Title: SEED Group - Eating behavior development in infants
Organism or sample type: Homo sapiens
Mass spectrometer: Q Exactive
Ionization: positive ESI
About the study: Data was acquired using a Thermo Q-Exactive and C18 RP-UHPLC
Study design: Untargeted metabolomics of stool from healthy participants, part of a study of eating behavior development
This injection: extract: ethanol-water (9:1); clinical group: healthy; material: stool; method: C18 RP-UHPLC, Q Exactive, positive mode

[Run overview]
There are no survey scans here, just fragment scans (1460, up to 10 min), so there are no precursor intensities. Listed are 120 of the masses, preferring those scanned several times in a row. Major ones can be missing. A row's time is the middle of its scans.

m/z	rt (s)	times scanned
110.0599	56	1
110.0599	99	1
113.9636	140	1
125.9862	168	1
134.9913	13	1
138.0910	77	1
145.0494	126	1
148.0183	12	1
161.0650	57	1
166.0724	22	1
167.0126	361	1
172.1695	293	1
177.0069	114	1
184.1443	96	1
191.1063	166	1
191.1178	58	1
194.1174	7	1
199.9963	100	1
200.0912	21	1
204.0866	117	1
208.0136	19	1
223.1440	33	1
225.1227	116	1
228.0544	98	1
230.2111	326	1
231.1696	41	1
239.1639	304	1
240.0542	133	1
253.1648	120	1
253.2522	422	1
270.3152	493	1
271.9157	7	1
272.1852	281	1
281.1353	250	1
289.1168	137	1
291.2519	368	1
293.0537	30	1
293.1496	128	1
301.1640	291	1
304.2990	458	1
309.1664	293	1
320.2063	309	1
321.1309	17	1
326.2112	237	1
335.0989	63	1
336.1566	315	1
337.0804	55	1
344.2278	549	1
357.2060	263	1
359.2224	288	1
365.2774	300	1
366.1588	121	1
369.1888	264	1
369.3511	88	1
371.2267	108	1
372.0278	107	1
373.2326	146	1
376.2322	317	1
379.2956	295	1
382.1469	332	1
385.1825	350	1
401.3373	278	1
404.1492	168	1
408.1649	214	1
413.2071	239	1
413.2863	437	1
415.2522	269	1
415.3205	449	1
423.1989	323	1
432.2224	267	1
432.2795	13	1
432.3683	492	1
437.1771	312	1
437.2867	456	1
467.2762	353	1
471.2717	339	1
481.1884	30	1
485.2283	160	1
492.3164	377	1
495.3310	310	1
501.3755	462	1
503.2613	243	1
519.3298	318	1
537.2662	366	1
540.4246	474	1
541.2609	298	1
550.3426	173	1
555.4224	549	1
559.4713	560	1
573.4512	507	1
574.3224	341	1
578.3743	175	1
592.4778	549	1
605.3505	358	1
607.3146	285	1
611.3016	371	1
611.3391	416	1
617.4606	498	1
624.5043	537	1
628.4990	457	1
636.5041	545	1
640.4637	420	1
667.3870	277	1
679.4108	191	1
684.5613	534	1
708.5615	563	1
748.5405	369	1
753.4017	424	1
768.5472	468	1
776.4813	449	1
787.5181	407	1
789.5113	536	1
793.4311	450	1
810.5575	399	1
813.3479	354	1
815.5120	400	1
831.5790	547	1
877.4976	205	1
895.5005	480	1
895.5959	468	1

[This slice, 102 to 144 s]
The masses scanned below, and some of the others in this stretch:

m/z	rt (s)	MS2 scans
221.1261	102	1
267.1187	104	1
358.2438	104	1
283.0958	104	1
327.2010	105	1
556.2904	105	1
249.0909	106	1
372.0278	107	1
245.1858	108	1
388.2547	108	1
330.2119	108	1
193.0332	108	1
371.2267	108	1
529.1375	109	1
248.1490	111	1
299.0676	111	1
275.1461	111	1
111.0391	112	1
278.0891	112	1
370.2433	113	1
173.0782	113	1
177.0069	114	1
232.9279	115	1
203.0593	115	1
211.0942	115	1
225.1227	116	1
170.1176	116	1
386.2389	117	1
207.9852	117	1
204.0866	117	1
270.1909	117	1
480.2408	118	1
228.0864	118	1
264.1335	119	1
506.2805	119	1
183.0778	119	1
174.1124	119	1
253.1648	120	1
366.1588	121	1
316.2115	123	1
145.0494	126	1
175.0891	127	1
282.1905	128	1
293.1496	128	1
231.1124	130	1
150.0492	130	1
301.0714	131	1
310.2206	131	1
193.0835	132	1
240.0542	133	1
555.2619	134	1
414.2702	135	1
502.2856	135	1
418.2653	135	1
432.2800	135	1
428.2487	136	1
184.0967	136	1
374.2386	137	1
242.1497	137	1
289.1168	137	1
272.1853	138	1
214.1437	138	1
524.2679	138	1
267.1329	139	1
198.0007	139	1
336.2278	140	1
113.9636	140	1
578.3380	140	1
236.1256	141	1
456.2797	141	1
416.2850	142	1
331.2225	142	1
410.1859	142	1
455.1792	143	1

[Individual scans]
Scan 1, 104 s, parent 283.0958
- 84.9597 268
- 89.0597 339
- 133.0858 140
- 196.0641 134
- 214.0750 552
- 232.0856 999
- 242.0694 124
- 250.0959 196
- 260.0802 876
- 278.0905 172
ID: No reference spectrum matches. No formula scored well. Fragments with one fitting formula: 89.0597 C4H9O2+. Possible markers: 89.0597 (polyethylene glycol unit).

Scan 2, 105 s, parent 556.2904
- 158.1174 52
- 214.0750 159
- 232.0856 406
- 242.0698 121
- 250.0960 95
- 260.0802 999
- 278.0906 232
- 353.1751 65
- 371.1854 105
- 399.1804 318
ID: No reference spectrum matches. Formula candidates: C26H47NNaO8S+ 0.40.

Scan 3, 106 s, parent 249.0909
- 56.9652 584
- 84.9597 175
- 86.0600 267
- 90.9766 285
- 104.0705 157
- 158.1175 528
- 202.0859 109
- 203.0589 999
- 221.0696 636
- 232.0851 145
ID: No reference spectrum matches. No formula scored well. Fragments with one fitting formula: 158.1175 C8H16NO2+, 104.0705 C4H10NO2+, 86.0600 C4H8NO+.

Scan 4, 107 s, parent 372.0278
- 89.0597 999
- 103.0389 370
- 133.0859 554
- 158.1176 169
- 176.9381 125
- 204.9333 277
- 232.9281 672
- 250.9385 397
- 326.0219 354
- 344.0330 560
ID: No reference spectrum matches. No formula scored well. Precursor loses CO to 344.0330, CH2O2 to 326.0219. Fragments with one fitting formula: 158.1176 C8H16NO2+, 103.0389 C4H7O3+, 89.0597 C4H9O2+. Possible markers: 89.0597 (polyethylene glycol unit).

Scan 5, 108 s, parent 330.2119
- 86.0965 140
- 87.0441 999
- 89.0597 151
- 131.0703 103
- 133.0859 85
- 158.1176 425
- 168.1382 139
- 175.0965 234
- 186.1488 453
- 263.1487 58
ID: The ion is C13H32NO8+. Another ion of the same compound would help confirm this.
Fragment ions:
- m/z 86.0965 C5H12N+
- m/z 87.0441 C4H7O2+
- m/z 89.0597 C4H9O2+
- m/z 131.0703 C6H11O3+
- m/z 158.1176 C8H16NO2+
- m/z 168.1382 C10H18NO+
- m/z 175.0965 C8H15O4+
- m/z 186.1488 C10H20NO2+
- m/z 263.1487 C12H23O6+

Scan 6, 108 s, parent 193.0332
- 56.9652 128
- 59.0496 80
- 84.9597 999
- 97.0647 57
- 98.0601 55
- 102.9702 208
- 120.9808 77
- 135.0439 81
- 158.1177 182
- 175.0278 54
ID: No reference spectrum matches. No formula scored well. Fragments with one fitting formula: 59.0496 C3H7O+.

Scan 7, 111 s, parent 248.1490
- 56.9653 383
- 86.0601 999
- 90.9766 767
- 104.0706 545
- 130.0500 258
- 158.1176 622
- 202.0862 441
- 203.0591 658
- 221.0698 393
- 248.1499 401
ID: The ion is C11H22NO5+.
Fragment ions:
- m/z 86.0601 C4H8NO+
- m/z 104.0706 C4H10NO2+
- m/z 130.0500 C5H8NO3+
- m/z 158.1176 C8H16NO2+ loss of C3H6O3
- m/z 248.1499 C11H22NO5+ (precursor)

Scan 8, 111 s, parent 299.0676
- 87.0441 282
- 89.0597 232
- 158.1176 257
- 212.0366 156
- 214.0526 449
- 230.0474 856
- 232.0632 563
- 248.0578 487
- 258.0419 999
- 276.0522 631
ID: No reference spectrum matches. No formula scored well. Fragments with one fitting formula: 89.0597 C4H9O2+, 87.0441 C4H7O2+. Possible markers: 89.0597 (polyethylene glycol unit).

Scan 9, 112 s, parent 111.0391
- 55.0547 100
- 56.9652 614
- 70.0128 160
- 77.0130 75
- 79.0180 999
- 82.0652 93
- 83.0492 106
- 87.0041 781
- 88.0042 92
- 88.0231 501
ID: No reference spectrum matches. No formula scored well.

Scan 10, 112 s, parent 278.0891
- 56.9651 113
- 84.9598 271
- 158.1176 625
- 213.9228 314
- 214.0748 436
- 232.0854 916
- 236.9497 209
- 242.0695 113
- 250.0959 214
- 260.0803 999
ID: Reads as metal adduct ion.

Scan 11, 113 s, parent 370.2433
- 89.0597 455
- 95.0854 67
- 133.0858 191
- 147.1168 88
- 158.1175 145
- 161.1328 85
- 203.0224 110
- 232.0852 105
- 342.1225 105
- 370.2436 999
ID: Best ion formula, uncertain: C16H36NO8+.
Fragment ions:
- m/z 89.0597 C4H9O2+
- m/z 95.0854 C7H11+
- m/z 147.1168 C11H15+
- m/z 158.1175 C8H16NO2+
- m/z 161.1328 C12H17+
- m/z 370.2436 C16H36NO8+ (precursor)
Structure candidates, most likely first:
- NCCOCCOCCOCCOCCOCCOCCOCCO as [M+H]+ 11%
- 1,4,7,10,13,16,19,22-octaoxacyclotetracosane, C1COCCOCCOCCOCCOCCOCCOCCO1 as [M+NH4]+ 4%
- OCCOCCOCCOCCNCCOCCOCCOCCO as [M+H]+ 4%
- something else 81%

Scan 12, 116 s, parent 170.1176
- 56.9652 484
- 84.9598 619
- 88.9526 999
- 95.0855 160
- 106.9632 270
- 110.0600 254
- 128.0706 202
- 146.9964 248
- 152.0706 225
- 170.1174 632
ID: Ion C9H16NO2+, likely [M+H]+ of C9H15NO2; structure open.

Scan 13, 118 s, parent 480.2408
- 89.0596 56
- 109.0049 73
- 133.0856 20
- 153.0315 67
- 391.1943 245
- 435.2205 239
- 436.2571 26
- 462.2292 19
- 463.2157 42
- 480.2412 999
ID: Ion C19H39NNaO11+, likely [M+Na]+ of C19H39NO11; structure open. Class: Carboxylic acids and derivatives. Another ion of the same compound would help confirm this.
Fragment ions:
- m/z 89.0596 C4H9O2+
- m/z 435.2205 C18H36NaO10+ loss of CH3NO
- m/z 462.2292 C19H37NNaO10+ loss of H2O
- m/z 463.2157 C19H36NaO11+ loss of NH3
- m/z 480.2412 C19H39NNaO11+ (precursor)

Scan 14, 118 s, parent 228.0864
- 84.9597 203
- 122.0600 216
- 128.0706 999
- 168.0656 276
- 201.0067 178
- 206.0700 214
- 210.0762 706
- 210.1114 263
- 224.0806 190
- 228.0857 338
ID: The ion is C10H14NO5+.
Fragment ions:
- m/z 122.0600 C7H8NO+
- m/z 128.0706 C6H10NO2+
- m/z 168.0656 C8H10NO3+ loss of C2H4O2
- m/z 210.0762 C10H12NO4+ loss of H2O
- m/z 228.0857 C10H14NO5+ (precursor)

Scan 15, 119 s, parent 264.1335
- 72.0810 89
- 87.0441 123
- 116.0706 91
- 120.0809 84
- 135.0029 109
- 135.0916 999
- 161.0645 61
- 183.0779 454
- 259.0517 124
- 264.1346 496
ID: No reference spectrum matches. No formula scored well. Precursor loses C5H7NO3 to 135.0916. Fragments with one fitting formula: 135.0916 C8H11N2+, 120.0809 C8H10N+, 116.0706 C5H10NO2+, 87.0441 C4H7O2+, 72.0810 C4H10N+.

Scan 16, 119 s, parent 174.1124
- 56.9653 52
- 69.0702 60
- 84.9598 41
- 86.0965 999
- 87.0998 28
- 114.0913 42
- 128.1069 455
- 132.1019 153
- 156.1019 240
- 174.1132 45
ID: Formula C8H15NO3, ion [M+H]+. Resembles N-acetyl-l-leucine (CC(=O)NC(CC(C)C)C(=O)O) but not peak for peak; possibly an isomer. The isomer N-Acetyl-D-allo-isoleucine (CCC(C)C(N=C(C)O)C(=O)O) fits about as well. Compound class: Organic acids and derivatives > Carboxylic acids and derivatives.
Fragment ions:
- m/z 86.0965 C5H12N+ loss of C3H4O3
- m/z 128.1069 C7H14NO+ loss of CH2O2
- m/z 132.1019 C6H14NO2+ loss of C2H2O
- m/z 156.1019 C8H14NO2+ loss of H2O
- m/z 174.1132 C8H16NO3+ (precursor)

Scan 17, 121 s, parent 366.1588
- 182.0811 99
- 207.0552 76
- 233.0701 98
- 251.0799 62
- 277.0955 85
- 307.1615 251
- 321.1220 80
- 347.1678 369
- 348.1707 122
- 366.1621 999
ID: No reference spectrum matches. No formula scored well.

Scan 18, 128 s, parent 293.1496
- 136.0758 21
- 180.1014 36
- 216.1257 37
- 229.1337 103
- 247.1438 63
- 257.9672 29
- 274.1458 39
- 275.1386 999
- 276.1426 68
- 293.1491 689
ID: Ion C15H21N2O4+, likely [M+H]+ of C15H20N2O4; structure open.
Fragment ions:
- m/z 229.1337 C14H17N2O+ loss of CH2O2 + H2O
- m/z 247.1438 C14H19N2O2+ loss of CH2O2
- m/z 275.1386 C15H19N2O3+ loss of H2O
- m/z 293.1491 C15H21N2O4+ (precursor)

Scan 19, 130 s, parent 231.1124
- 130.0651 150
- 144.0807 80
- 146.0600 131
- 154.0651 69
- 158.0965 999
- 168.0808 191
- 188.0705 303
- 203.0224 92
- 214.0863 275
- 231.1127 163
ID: Level 2: Tetrahydroharman-3-carboxylic acid | C13H14N2O2 | [M+H]+ | CC1NC(C(=O)O)Cc2c1[nH]c1ccccc21. Class: Harmala alkaloids.
Fragment ions:
- m/z 130.0651 C9H8N+ indolylmethyl (quinolinium)
- m/z 144.0807 C10H10N+ loss of C3H5NO2
- m/z 146.0600 C9H8NO+ loss of C4H7NO
- m/z 154.0651 C11H8N+ loss of C2H7NO2
- m/z 158.0965 C11H12N+ loss of C2H3NO2
- m/z 168.0808 C12H10N+ loss of CH5NO2
- m/z 188.0705 C11H10NO2+ loss of C2H5N
- m/z 214.0863 C13H12NO2+ loss of NH3
- m/z 231.1127 C13H15N2O2+ (precursor)

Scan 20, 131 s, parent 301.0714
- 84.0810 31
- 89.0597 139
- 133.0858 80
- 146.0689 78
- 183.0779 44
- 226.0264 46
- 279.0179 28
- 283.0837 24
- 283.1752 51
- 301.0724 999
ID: [M+Na]+ of C12H14N4O2S, probably Sulfisomidine, Cc1cc(NS(=O)(=O)c2ccc(N)cc2)nc(C)n1. Class: Benzene and substituted derivatives.
Fragment ions:
- m/z 84.0810 C5H10N+
- m/z 146.0689 C6H9N3Na+
- m/z 301.0724 C12H14N4NaO2S+ (precursor)
Structure candidates for C12H14N4O2S [M+Na]+, most likely first:
- Sulfisomidine, Cc1cc(NS(=O)(=O)c2ccc(N)cc2)nc(C)n1 77%
- something else 23%

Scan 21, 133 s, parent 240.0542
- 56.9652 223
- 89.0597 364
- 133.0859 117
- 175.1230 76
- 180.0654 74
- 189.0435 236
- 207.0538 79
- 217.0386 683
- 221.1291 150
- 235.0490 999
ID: Reads as metal adduct ion.

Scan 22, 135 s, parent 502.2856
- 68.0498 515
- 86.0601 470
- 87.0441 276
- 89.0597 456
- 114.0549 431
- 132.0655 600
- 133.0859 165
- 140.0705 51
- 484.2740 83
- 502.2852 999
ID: Ion C21H44NO12+, likely [M+H]+ of C21H43NO12; structure open.
Fragment ions:
- m/z 68.0498 C4H6N+
- m/z 86.0601 C4H8NO+
- m/z 87.0441 C4H7O2+
- m/z 89.0597 C4H9O2+
- m/z 114.0549 C5H8NO2+
- m/z 132.0655 C5H10NO3+
- m/z 140.0705 C7H10NO2+
- m/z 484.2740 C21H42NO11+ loss of H2O
- m/z 502.2852 C21H44NO12+ (precursor)

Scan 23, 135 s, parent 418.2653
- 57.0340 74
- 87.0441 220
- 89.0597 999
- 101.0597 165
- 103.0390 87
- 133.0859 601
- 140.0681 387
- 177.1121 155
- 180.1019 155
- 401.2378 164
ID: Ion C17H40NO10+, likely [M+NH4]+ of C17H36O10; structure open.
Fragment ions:
- m/z 57.0340 C3H5O+
- m/z 87.0441 C4H7O2+
- m/z 89.0597 C4H9O2+
- m/z 101.0597 C5H9O2+
- m/z 103.0390 C4H7O3+
- m/z 177.1121 C8H17O4+
- m/z 180.1019 C10H14NO2+
- m/z 401.2378 C17H37O10+ loss of NH3

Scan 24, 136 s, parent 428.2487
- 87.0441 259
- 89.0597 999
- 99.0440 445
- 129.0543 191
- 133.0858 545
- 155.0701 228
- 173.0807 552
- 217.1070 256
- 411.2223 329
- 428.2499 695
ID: Ion C18H38NO10+, likely [M+NH4]+ of C18H34O10; structure open.
Fragment ions:
- m/z 87.0441 C4H7O2+
- m/z 89.0597 C4H9O2+
- m/z 99.0440 C5H7O2+
- m/z 129.0543 C6H9O3+
- m/z 155.0701 C8H11O3+
- m/z 173.0807 C8H13O4+
- m/z 217.1070 C10H17O5+
- m/z 411.2223 C18H35O10+ loss of NH3
- m/z 428.2499 C18H38NO10+ (precursor)

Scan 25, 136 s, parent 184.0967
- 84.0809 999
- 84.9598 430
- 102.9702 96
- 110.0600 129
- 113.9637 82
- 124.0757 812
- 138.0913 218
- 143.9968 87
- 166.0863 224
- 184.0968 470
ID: The ion is C9H14NO3+.
Fragment ions:
- m/z 84.0809 C5H10N+
- m/z 110.0600 C6H8NO+ loss of C3H6O2
- m/z 124.0757 C7H10NO+ loss of C2H4O2
- m/z 138.0913 C8H12NO+ loss of CH2O2
- m/z 166.0863 C9H12NO2+ loss of H2O
- m/z 184.0968 C9H14NO3+ (precursor)

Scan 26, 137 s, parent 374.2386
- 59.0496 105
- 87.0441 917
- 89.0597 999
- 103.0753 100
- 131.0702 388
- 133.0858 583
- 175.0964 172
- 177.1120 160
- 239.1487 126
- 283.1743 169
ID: Ion C15H36NO9+, likely [M+NH4]+ of C15H32O9; structure open. Class: Organooxygen compounds.
Fragment ions:
- m/z 59.0496 C3H7O+
- m/z 87.0441 C4H7O2+
- m/z 89.0597 C4H9O2+
- m/z 103.0753 C5H11O2+
- m/z 131.0702 C6H11O3+
- m/z 175.0964 C8H15O4+
- m/z 177.1120 C8H17O4+
- m/z 239.1487 C10H23O6+
- m/z 283.1743 C12H27O7+ loss of C3H9NO2
Structure candidates for C15H32O9 [M+NH4]+, most likely first:
- OCCOCCOCCOCCOCCOCCOCC(O)CO 16%
- something else 84%

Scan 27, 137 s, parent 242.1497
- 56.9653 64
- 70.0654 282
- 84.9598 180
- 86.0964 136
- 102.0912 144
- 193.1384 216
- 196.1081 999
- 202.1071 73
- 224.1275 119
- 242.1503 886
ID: Best ion formula, uncertain: C11H20N3O3+.
Fragment ions:
- m/z 70.0654 C4H8N+
- m/z 86.0964 C5H12N+
- m/z 102.0912 C5H12NO+
- m/z 196.1081 C9H14N3O2+ loss of C2H6O
- m/z 242.1503 C11H20N3O3+ (precursor)

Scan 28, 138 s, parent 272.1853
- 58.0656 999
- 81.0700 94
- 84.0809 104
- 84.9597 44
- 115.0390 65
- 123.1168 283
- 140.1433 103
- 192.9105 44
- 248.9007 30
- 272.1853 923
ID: Ion C14H26NO4+, likely [M+H]+ of C14H25NO4; structure open. Class: Fatty Acyls.
Fragment ions:
- m/z 58.0656 C3H8N+
- m/z 81.0700 C6H9+
- m/z 84.0809 C5H10N+
- m/z 115.0390 C5H7O3+
- m/z 123.1168 C9H15+
- m/z 140.1433 C9H18N+
- m/z 272.1853 C14H26NO4+ (precursor)
Structure candidates for C14H25NO4 [M+H]+, most likely first:
- COC(=O)CCC(=O)OC1CC(C)(C)NC(C)(C)C1 25%
- CC1(C)CC(OC(=O)CCCC(=O)O)CC(C)(C)N1 23%
- CC(CC(=O)OC1CC(C)(C)NC(C)(C)C1)C(=O)O 4%
- something else 48%

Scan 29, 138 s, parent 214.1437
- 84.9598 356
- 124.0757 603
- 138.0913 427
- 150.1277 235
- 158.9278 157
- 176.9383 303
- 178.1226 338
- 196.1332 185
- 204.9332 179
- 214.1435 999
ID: Ion C11H20NO3+, likely [M+H]+ of C11H19NO3; structure open.
Fragment ions:
- m/z 124.0757 C7H10NO+ loss of C4H10O2
- m/z 138.0913 C8H12NO+ loss of C3H8O2
- m/z 150.1277 C10H16N+ loss of CH2O2 + H2O
- m/z 178.1226 C11H16NO+ loss of 2 H2O
- m/z 196.1332 C11H18NO2+ loss of H2O
- m/z 214.1435 C11H20NO3+ (precursor)

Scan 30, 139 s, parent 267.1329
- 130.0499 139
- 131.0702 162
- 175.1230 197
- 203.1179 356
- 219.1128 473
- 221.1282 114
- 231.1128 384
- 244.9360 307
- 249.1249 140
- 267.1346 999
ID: Best ion formula, uncertain: C13H19N2O4+. This scan alone may not settle the call.
Fragment ions:
- m/z 130.0499 C5H8NO3+
- m/z 131.0702 C6H11O3+
- m/z 175.1230 C11H15N2+ loss of C2H4O4
- m/z 203.1179 C12H15N2O+ loss of CH2O2 + H2O
- m/z 219.1128 C12H15N2O2+ loss of CH4O2
- m/z 221.1282 C12H17N2O2+ loss of CH2O2
- m/z 231.1128 C13H15N2O2+ loss of 2 H2O
- m/z 267.1346 C13H19N2O4+ (precursor)

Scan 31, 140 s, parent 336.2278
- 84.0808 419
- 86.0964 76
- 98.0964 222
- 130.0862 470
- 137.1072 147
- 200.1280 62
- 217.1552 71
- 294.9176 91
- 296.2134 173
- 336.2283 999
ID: Ion C18H30N3O3+, likely [M+H]+ of C18H29N3O3; structure open. This scan alone may not settle the call.
Fragment ions:
- m/z 84.0808 C5H10N+
- m/z 86.0964 C5H12N+
- m/z 98.0964 C6H12N+
- m/z 130.0862 C6H12NO2+
- m/z 137.1072 C8H13N2+
- m/z 200.1280 C10H18NO3+
- m/z 217.1552 C10H21N2O3+
- m/z 336.2283 C18H30N3O3+ (precursor)
Structure candidates for C18H29N3O3 [M+H]+, most likely first:
- CC(=O)NCCCCNCCCNC(=O)CCc1ccc(O)cc1 (in silico) 16%
- something else 84%

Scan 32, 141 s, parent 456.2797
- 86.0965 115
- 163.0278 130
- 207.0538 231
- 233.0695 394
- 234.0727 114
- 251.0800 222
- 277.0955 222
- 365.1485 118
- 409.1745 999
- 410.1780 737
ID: Best ion formula, uncertain: C20H42NO10+. Another ion of the same compound would help confirm this. Much of the strong signal is not assigned to this ion.

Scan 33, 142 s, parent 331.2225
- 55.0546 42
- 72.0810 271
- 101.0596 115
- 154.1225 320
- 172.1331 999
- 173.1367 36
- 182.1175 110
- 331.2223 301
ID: Ion C16H31N2O5+, likely [M+H]+ of C16H30N2O5; structure open. Class: Carboxylic acids and derivatives.
Fragment ions:
- m/z 55.0546 C4H7+
- m/z 72.0810 C4H10N+
- m/z 101.0596 C5H9O2+
- m/z 154.1225 C9H16NO+
- m/z 172.1331 C9H18NO2+
- m/z 182.1175 C10H16NO2+
- m/z 331.2223 C16H31N2O5+ (precursor)

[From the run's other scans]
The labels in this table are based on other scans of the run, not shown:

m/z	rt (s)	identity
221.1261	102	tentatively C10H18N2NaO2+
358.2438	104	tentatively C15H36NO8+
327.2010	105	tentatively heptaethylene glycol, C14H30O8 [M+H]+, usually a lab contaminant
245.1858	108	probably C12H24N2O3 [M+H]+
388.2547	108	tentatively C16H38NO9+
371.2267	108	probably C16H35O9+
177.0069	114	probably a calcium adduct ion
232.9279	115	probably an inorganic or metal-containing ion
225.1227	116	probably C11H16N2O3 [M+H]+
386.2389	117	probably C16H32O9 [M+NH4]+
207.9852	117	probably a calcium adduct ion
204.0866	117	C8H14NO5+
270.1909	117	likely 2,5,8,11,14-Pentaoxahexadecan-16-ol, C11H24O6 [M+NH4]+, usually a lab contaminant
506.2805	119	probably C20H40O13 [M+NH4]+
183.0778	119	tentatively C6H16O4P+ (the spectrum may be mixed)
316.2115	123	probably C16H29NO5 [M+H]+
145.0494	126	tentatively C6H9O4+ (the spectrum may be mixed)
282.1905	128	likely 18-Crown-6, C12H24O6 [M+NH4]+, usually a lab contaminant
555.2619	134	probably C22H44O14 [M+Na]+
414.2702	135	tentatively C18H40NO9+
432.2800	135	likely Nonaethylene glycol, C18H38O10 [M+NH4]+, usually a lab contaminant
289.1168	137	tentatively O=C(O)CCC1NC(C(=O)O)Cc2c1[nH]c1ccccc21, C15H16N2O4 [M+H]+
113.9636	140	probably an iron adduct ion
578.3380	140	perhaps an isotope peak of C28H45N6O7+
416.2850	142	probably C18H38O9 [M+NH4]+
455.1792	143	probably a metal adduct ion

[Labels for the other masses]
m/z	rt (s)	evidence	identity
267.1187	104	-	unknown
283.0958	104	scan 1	unknown
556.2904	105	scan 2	unknown
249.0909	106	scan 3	unknown
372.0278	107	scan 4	unknown
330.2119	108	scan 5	probably C13H32NO8+
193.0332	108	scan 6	unknown
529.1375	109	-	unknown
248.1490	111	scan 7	C11H22NO5+
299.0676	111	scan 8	unknown
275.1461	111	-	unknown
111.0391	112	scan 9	unknown
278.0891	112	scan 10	probably a metal adduct ion
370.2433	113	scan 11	tentatively C16H36NO8+
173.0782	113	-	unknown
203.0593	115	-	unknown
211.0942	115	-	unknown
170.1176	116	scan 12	probably C9H15NO2 [M+H]+
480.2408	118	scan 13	probably C19H39NO11 [M+Na]+
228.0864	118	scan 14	C10H14NO5+
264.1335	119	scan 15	unknown
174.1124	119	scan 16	tentatively N-acetyl-l-leucine or an isomer, C8H15NO3 [M+H]+
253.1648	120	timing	probably [M+H]+ of the molecule that gives 270.1909 (likely 2,5,8,11,14-Pentaoxahexadecan-16-ol), usually a lab contaminant
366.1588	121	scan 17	unknown
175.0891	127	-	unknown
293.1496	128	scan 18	probably C15H20N2O4 [M+H]+
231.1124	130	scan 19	putatively Tetrahydroharman-3-carboxylic acid, C13H14N2O2 [M+H]+
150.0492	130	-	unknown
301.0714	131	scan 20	likely Sulfisomidine, C12H14N4O2S [M+Na]+, often an added standard
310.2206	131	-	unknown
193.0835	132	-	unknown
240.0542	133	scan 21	probably a metal adduct ion
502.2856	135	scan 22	probably C21H43NO12 [M+H]+
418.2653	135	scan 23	probably C17H36O10 [M+NH4]+
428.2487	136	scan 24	probably C18H34O10 [M+NH4]+
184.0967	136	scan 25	C9H14NO3+
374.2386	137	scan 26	probably C15H32O9 [M+NH4]+
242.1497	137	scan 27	tentatively C11H20N3O3+
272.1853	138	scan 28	probably C14H25NO4 [M+H]+
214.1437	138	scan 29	probably C11H19NO3 [M+H]+
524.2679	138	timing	probably [M+Na]+ of the molecule that gives 502.2856 (C21H43NO12)
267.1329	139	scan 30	tentatively C13H19N2O4+
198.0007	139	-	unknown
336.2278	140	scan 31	probably C18H29N3O3 [M+H]+
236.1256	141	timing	probably [M+Na]+ of the molecule that gives 214.1437 (C11H19NO3)
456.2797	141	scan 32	tentatively C20H42NO10+ (the spectrum may be mixed)
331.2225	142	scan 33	probably C16H30N2O5 [M+H]+
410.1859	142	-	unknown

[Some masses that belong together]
- At 117 s, 2 masses probably come from one molecule, likely 2,5,8,11,14-Pentaoxahexadecan-16-ol (C11H24O6), usually a lab contaminant: 270.1909 [M+NH4]+ and 253.1648 [M+H]+.
- At 135 s, 2 masses probably come from one molecule, C21H43NO12: 502.2856 [M+H]+ and 524.2679 [M+Na]+.
- At 138 s, 2 masses probably come from one molecule, C11H19NO3: 214.1437 [M+H]+ and 236.1256 [M+Na]+.